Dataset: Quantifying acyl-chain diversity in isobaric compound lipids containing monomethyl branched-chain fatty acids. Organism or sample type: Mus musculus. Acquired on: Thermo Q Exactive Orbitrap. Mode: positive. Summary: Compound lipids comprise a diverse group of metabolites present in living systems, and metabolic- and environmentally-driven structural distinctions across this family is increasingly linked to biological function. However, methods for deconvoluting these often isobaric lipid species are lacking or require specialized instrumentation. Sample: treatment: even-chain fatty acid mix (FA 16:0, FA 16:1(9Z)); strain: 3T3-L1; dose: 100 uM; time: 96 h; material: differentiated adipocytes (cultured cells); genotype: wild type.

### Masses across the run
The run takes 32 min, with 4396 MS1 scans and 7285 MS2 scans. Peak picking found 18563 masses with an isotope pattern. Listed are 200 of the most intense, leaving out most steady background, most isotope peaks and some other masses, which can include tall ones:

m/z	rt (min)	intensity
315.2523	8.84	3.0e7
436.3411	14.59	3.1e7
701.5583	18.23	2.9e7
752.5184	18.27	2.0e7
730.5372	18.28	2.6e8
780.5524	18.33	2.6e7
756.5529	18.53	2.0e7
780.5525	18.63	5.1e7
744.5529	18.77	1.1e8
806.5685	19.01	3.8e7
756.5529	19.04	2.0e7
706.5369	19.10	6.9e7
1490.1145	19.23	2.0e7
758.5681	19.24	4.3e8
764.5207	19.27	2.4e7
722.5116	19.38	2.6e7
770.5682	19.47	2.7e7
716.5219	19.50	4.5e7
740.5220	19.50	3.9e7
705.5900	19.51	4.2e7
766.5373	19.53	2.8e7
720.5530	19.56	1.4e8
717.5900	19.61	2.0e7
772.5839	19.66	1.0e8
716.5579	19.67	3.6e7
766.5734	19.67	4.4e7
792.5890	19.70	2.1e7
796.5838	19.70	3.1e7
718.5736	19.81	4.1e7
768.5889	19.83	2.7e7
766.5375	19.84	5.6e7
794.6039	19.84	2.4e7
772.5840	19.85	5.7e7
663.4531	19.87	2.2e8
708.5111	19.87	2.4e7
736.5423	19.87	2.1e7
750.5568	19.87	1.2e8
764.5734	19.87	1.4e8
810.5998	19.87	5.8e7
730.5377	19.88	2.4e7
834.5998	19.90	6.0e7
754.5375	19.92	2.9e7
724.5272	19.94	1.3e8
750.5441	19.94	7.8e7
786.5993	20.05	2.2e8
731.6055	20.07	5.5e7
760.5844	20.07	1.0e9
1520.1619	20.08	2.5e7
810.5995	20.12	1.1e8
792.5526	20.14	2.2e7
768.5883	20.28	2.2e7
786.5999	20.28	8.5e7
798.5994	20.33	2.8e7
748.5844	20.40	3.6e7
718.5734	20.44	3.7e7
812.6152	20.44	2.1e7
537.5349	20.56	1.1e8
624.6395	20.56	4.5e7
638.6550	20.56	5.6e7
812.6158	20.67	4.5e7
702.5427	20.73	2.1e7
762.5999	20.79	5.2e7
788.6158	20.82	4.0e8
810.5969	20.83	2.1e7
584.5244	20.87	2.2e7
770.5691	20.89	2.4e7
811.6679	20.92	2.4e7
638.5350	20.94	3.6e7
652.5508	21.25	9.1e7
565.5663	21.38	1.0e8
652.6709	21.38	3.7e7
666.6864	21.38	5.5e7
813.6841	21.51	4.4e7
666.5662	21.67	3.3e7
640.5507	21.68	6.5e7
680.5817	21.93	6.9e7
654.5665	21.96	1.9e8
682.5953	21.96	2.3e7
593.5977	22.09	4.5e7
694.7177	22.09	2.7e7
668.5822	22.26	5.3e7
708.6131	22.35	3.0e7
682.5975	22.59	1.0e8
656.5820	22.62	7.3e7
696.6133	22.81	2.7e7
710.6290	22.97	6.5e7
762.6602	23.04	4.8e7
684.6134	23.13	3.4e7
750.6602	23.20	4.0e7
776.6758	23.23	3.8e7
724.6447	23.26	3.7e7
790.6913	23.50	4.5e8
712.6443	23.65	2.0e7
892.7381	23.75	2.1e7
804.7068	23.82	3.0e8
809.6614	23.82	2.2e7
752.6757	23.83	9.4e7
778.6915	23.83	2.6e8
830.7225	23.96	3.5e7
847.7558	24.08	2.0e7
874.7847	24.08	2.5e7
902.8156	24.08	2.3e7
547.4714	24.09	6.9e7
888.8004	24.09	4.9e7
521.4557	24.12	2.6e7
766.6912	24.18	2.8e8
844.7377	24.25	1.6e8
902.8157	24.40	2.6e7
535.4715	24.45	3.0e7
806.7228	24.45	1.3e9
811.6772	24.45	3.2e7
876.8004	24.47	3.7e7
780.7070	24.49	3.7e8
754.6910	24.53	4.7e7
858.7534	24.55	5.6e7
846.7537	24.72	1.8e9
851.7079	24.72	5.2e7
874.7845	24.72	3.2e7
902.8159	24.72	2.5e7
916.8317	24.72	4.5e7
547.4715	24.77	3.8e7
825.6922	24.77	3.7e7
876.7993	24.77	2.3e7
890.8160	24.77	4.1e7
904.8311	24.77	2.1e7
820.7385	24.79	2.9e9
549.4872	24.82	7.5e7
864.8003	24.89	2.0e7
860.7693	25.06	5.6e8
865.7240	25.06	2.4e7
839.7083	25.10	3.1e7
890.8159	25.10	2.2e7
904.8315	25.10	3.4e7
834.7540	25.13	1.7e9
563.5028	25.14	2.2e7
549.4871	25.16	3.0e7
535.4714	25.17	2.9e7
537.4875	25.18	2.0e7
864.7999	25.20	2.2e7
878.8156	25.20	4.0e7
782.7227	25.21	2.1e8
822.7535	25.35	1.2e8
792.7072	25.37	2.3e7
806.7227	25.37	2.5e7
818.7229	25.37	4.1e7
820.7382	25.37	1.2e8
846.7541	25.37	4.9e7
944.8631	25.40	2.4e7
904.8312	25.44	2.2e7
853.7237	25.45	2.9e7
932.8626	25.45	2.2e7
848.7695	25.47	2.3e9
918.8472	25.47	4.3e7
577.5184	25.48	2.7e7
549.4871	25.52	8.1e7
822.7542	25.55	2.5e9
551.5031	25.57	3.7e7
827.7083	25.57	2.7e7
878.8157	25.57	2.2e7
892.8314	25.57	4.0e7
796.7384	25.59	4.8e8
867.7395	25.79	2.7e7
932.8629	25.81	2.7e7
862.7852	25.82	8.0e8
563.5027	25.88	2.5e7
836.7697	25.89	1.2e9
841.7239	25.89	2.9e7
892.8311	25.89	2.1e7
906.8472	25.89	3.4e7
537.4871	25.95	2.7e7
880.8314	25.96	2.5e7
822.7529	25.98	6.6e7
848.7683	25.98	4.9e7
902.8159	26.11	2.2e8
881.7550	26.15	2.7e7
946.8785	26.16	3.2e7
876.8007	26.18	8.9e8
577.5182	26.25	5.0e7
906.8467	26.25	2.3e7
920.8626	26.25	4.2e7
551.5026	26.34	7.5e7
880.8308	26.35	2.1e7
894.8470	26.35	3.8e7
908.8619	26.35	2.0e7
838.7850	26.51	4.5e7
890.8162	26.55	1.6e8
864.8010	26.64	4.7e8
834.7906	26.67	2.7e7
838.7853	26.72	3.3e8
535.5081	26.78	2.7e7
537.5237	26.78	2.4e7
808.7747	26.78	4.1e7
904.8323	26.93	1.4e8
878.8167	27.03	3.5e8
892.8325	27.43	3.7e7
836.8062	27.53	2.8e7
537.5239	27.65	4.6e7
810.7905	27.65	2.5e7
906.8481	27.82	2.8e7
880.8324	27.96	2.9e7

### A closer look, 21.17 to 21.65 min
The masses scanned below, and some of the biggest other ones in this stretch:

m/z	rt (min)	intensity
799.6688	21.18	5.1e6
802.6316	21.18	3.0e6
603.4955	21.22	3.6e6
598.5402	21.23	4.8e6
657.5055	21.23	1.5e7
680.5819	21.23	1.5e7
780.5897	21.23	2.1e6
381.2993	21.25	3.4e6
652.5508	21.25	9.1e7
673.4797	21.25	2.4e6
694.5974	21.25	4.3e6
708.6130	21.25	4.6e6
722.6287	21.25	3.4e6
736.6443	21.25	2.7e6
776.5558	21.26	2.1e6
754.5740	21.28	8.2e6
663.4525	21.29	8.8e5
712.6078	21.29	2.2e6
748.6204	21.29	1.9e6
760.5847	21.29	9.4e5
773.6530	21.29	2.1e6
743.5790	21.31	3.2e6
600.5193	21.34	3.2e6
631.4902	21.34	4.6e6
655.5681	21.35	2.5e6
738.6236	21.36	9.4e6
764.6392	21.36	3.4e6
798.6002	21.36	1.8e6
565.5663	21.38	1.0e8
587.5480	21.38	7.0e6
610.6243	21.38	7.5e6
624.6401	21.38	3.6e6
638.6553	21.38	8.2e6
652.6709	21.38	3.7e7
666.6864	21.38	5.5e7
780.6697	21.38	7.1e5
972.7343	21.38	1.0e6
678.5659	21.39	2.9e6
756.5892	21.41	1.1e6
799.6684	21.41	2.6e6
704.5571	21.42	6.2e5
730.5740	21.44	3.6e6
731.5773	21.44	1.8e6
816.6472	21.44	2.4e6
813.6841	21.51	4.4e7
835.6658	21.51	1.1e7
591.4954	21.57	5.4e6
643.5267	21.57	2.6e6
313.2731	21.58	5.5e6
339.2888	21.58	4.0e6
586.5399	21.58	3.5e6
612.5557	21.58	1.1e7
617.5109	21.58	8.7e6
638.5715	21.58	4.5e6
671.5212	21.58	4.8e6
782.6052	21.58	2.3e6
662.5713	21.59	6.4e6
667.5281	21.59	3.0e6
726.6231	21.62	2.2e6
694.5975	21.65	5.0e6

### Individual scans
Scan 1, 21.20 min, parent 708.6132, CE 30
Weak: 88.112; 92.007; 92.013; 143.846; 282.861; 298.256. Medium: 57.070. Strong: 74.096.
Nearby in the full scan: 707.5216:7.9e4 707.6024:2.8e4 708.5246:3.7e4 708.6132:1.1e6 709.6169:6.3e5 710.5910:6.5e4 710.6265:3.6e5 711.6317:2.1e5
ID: Formula only (level 4): ion C43H82NO6+; adduct uncertain.

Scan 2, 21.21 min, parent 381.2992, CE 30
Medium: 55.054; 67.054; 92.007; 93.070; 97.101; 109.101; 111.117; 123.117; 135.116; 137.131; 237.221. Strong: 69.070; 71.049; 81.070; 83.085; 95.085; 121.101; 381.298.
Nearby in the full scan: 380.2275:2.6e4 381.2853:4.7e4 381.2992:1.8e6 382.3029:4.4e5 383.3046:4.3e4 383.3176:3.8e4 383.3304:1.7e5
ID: Assigned product ions: 81.070 C6H9+, 71.049 C4H7O+, 69.070 C5H9+. The ion is C23H41O4+. May be an in-source fragment.

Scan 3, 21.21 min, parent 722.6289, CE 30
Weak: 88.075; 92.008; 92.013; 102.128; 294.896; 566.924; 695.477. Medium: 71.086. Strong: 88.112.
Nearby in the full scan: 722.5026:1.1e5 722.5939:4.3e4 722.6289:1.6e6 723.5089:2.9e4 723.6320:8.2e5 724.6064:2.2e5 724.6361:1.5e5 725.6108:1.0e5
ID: The ion is best explained as C44H84NO6+.

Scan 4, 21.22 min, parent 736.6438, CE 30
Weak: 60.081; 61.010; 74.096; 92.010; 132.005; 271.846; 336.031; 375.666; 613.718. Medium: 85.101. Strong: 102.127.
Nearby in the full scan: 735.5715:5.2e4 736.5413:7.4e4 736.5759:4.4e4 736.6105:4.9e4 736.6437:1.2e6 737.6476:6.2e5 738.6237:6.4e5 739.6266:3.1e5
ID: Tentative composition C45H86NO6+.

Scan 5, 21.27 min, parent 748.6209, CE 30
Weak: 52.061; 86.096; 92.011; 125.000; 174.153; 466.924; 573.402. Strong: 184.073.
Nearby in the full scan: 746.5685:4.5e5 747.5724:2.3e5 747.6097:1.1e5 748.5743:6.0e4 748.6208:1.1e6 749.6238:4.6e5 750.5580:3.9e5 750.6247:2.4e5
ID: Assigned product ions: 184.073 C5H15NO4P+, 86.096 C5H12N+. [M+H]+ of PC O-34:0, C42H86NO7P (rule-based lipid annotation).

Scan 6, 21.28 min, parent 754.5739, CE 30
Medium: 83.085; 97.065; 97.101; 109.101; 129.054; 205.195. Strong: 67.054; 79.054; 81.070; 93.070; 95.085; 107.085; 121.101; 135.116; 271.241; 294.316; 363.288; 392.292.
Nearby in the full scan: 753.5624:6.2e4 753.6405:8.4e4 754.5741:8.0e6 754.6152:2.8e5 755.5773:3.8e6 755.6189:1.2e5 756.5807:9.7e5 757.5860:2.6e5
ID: Fragments: 392.292 C20H43NO4P+, 363.288 C23H39O3+. The ion is C43H81NO7P+. Class: Glycerophospholipids.

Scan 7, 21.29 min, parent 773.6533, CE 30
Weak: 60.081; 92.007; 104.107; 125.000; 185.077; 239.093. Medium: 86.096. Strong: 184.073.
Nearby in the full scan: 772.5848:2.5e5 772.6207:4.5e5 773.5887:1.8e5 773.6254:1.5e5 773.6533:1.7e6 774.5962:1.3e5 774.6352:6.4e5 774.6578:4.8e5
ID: Assigned product ions: 184.073 C5H15NO4P+, 86.096 C5H12N+. Lipid: SM 39:1;O2 (C44H89N2O6P, [M+H]+).

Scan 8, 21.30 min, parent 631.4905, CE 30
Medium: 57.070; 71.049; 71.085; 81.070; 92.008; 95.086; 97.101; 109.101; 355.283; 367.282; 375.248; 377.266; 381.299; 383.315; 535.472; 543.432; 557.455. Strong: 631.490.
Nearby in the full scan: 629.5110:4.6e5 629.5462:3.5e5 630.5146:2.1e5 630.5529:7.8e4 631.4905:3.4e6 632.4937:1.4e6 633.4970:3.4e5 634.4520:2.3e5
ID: Assigned ions: 535.472 C34H63O4+, 377.266 C21H38NaO4+. Tentative composition C37H68NaO6+.

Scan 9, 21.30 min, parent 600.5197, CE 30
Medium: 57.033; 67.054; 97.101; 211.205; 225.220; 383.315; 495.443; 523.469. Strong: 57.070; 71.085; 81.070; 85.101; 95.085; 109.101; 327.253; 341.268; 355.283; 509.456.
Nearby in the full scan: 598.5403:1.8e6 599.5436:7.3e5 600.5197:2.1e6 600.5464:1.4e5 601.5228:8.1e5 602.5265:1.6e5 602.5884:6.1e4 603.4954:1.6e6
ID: Peaks explained: 355.283 C21H39O4+, 341.268 C20H37O4+, 327.253 C19H35O4+, 95.085 C7H11+. Likely formula C35H66O6 ([M+NH4]+, ion C35H70NO6+). Class: Glycerolipids.

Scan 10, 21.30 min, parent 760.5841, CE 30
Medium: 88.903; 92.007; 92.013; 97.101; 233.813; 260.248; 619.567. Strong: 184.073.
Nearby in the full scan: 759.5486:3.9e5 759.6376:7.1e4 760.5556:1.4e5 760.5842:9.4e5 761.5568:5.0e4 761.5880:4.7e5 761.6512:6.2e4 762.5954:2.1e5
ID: Fragments: 184.073 C5H15NO4P+, 97.101 C7H13+. The ion is C42H83NO8P+. Class: Glycerophospholipids.

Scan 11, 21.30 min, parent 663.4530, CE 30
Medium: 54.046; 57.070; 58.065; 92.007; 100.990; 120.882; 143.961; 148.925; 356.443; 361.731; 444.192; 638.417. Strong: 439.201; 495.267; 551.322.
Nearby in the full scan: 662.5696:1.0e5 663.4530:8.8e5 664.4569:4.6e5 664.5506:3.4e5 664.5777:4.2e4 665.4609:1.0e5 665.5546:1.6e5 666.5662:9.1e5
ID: Peaks explained: 439.201 C26H32O4P+, 57.070 C4H9+. Tentative composition C42H64O4P+.

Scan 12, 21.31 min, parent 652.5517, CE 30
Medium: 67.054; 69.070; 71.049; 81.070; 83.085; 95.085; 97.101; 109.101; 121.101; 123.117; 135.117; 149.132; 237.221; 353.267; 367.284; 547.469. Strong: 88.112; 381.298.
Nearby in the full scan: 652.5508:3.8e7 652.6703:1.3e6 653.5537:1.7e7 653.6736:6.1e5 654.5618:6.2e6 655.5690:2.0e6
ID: Fragment formulas: 381.298 C23H41O4+, 71.049 C4H7O+. The ion is C39H74NO6+.

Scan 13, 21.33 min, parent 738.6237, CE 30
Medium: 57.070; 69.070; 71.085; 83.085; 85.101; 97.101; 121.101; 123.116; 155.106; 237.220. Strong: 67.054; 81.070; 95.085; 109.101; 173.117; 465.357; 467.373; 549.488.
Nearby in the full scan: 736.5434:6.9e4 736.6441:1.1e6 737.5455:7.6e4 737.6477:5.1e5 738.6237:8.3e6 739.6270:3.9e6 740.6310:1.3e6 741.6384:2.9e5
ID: Assigned ions: 467.373 C28H51O5+, 465.357 C28H49O5+, 109.101 C8H13+. The ion is C44H84NO7+. Class: Glycerolipids.

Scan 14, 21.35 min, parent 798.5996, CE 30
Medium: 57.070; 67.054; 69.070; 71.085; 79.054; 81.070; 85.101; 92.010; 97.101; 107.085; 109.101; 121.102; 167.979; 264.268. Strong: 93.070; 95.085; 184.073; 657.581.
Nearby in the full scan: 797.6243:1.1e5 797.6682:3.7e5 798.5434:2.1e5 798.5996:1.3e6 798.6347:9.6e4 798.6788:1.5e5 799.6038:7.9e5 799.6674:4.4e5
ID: Assigned product ions: 657.581 C43H77O4+, 184.073 C5H15NO4P+, 95.085 C7H11+, 93.070 C7H9+, 81.070 C6H9+, 57.070 C4H9+. The ion is C45H85NO8P+. Class: Glycerophospholipids.

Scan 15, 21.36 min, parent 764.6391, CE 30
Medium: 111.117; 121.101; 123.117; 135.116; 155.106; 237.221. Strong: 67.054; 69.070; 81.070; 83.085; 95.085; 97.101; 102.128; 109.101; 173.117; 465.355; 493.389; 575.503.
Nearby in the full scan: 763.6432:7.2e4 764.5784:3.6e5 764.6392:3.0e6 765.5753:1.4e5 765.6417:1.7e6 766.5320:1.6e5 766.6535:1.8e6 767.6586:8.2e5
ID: Assigned product ions: 465.355 C28H49O5+, 109.101 C8H13+. The ion is C46H86NO7+. Class: Glycerolipids.

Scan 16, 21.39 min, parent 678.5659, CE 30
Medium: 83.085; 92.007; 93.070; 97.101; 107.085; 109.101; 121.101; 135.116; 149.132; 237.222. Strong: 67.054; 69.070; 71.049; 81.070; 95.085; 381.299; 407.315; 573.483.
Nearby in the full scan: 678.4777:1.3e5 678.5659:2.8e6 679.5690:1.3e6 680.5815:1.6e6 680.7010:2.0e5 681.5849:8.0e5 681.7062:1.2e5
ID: Peaks explained: 407.315 C25H43O4+, 381.299 C23H41O4+, 95.085 C7H11+, 71.049 C4H7O+. Likely formula C41H72O6 ([M+NH4]+, ion C41H76NO6+). Class: Glycerolipids.

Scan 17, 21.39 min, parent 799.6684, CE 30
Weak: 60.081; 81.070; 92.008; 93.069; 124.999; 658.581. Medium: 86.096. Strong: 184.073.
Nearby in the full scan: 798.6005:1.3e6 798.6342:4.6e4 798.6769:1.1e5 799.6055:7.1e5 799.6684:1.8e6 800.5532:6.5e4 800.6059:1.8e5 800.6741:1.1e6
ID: Fragments: 184.073 C5H15NO4P+, 86.096 C5H12N+. [M+H]+ of SM 41:2;O2, C46H91N2O6P (rule-based lipid annotation). Only the total of carbons and double bonds is known.

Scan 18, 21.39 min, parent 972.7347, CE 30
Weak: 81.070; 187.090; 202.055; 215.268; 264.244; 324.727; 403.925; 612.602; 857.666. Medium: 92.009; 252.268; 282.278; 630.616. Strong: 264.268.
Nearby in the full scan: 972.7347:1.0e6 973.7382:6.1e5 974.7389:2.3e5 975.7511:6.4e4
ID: Peaks explained: 630.616 C42H80NO2+, 282.278 C18H36NO+, 264.268 C18H34N+, 252.268 C17H34N+. Likely formula C54H101NO13 ([M+H]+, ion C54H102NO13+). Class: Sphingolipids.

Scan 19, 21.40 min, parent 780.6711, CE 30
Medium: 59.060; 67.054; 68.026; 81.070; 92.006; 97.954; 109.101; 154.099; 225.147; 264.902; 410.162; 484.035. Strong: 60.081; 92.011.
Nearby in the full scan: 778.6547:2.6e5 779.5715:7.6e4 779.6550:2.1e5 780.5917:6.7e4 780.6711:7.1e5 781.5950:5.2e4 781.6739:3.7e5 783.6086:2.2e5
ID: Small ions: 109.101 C8H13+, 67.054 C5H7+, 60.081 C3H10N+, 59.060 C2H7N2+. No formula scored well. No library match.

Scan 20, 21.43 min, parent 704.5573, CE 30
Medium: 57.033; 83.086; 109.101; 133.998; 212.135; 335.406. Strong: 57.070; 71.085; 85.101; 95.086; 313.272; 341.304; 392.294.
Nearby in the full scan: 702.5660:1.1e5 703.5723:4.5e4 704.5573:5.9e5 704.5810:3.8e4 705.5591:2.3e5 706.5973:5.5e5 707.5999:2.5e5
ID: Assigned ions: 341.304 C21H41O3+, 313.272 C19H37O3+, 95.086 C7H11+, 85.101 C6H13+, 71.085 C5H11+, 57.070 C4H9+. The ion is C39H79NO7P+. Class: Glycerophospholipids.

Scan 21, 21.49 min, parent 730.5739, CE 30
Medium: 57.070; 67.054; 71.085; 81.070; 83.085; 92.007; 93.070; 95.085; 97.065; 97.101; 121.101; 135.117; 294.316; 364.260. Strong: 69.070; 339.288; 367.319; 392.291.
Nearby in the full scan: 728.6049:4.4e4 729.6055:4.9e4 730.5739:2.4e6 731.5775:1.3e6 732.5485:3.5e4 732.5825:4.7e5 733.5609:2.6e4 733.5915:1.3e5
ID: Peaks explained: 367.319 C23H43O3+, 339.288 C21H39O3+. The ion is C41H81NO7P+. Class: Glycerophospholipids.

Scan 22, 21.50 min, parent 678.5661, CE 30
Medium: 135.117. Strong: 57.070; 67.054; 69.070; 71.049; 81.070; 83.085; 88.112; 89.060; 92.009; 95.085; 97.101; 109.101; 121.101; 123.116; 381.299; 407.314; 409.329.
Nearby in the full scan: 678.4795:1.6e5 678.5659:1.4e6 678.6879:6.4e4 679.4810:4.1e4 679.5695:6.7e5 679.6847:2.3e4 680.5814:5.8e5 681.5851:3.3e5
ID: Assigned product ions: 381.299 C23H41O4+, 95.085 C7H11+, 81.070 C6H9+, 71.049 C4H7O+. The ion is C41H76NO6+. Class: Glycerolipids.

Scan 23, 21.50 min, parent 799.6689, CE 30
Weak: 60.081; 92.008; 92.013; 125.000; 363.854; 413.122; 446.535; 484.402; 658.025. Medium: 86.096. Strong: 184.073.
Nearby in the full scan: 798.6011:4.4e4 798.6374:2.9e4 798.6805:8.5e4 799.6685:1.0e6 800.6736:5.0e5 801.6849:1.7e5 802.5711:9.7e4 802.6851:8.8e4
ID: Fragments: 184.073 C5H15NO4P+, 86.096 C5H12N+. sphingomyelin; SM 41:2;O2; C46H91N2O6P; [M+H]+.

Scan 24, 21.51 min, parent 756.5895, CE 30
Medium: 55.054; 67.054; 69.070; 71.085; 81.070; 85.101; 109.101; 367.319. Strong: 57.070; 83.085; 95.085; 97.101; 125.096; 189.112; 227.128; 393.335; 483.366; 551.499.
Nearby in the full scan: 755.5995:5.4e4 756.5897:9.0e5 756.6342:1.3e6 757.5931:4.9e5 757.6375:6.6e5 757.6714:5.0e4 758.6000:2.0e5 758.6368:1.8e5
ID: Likely the lipid PE O-38:3 (C43H82NO7P, [M+H]+). A better scan would help confirm this. The spectrum may be mixed.

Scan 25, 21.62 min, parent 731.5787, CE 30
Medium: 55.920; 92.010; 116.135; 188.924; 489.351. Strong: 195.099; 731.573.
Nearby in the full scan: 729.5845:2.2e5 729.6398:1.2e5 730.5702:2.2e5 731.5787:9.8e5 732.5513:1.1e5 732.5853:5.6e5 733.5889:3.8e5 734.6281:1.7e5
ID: Tentative composition C43H80NaO7+.

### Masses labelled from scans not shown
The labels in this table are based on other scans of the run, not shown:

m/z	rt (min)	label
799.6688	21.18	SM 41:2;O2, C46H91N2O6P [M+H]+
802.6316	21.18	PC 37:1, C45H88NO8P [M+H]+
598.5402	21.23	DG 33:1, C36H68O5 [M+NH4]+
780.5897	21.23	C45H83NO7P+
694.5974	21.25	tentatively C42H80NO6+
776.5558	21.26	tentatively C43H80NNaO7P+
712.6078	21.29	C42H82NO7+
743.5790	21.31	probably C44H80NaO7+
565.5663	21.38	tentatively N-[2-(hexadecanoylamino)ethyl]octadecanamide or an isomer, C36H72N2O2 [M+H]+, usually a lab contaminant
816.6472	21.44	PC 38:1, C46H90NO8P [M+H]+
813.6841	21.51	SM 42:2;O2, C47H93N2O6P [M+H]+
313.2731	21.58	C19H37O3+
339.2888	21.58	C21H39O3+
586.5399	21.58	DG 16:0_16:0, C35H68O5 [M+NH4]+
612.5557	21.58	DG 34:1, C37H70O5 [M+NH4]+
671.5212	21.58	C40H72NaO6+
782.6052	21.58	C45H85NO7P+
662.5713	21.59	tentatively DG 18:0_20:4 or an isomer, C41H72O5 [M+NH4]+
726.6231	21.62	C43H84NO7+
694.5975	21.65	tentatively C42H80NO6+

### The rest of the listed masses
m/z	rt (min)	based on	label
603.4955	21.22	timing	probably [M+Na]+ of the molecule that gives 598.5402 (DG 33:1)
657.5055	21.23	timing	probably [M+Na]+ of the molecule that gives 652.5508 (C39H70O6)
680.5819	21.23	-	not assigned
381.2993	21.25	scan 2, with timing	C23H41O4+, probably an in-source fragment of the molecule that gives 652.5508 (C39H70O6)
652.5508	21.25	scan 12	C39H74NO6+, which with 657.5055, 673.4797 and 381.2993 fits [M+NH4]+ of C39H70O6
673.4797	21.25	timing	probably [M+K]+ of the molecule that gives 652.5508 (C39H70O6)
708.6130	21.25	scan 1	C43H82NO6+
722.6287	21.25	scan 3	C44H84NO6+
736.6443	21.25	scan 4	tentatively C45H86NO6+
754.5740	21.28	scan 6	C43H81NO7P+
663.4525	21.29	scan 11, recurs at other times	tentatively C42H64O4P+ (perhaps background, or a peak's tail)
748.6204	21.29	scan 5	PC O-34:0, C42H86NO7P [M+H]+
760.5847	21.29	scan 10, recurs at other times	C42H83NO8P+ (perhaps background, or a peak's tail)
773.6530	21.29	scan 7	SM 39:1;O2, C44H89N2O6P [M+H]+
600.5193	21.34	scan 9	probably C35H66O6 [M+NH4]+
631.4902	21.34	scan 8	tentatively C37H68NaO6+
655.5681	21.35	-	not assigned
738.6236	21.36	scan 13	C44H84NO7+
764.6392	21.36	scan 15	C46H86NO7+
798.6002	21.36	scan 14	C45H85NO8P+
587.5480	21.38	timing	probably [M+Na]+ of the molecule that gives 565.5663 (tentatively N-[2-(hexadecanoylamino)ethyl]octadecanamide or an isomer), usually a lab contaminant
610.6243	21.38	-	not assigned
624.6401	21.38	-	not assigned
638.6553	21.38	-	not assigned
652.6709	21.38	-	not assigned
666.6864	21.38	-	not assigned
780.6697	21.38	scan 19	not assigned
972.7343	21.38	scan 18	probably C54H101NO13 [M+H]+
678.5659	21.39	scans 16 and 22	probably C41H72O6 [M+NH4]+
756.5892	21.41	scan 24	likely PE O-38:3, C43H82NO7P [M+H]+ (the spectrum may be mixed)
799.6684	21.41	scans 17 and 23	SM 41:2;O2, C46H91N2O6P [M+H]+
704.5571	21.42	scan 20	C39H79NO7P+
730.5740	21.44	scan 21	C41H81NO7P+
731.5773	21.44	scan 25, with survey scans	probably an isotope peak of 730.5740, and not the ion that its scan alone suggests
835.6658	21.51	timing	probably [M+Na]+ of the molecule that gives 813.6841 (SM 42:2;O2)
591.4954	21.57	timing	probably [M+Na]+ of the molecule that gives 586.5399 (DG 16:0_16:0)
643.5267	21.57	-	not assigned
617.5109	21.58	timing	probably [M+Na]+ of the molecule that gives 612.5557 (DG 34:1)
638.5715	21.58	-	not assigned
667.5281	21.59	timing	probably [M+Na]+ of the molecule that gives 662.5713 (tentatively DG 18:0_20:4 or an isomer)

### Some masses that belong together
- At 21.23 min, 2 masses probably come from one molecule, DG 33:1 (C36H68O5): 598.5402 [M+NH4]+ and 603.4955 [M+Na]+.
- At 21.25 min, 4 masses probably come from one molecule, C39H70O6: 652.5508 [M+NH4]+, 657.5055 [M+Na]+, 673.4797 [M+K]+ and 381.2993 fragment.
- At 21.38 min, 2 masses probably come from one molecule, tentatively N-[2-(hexadecanoylamino)ethyl]octadecanamide or an isomer (C36H72N2O2), usually a lab contaminant: 565.5663 [M+H]+ and 587.5480 [M+Na]+.
- At 21.51 min, 2 masses probably come from one molecule, SM 42:2;O2 (C47H93N2O6P): 813.6841 [M+H]+ and 835.6658 [M+Na]+.
- At 21.58 min, 2 masses probably come from one molecule, DG 34:1 (C37H70O5): 612.5557 [M+NH4]+ and 617.5109 [M+Na]+.
- At 21.58 min, 2 masses probably come from one molecule, DG 16:0_16:0 (C35H68O5): 586.5399 [M+NH4]+ and 591.4954 [M+Na]+.
- At 21.59 min, 2 masses probably come from one molecule, tentatively DG 18:0_20:4 or an isomer (C41H72O5): 662.5713 [M+NH4]+ and 667.5281 [M+Na]+.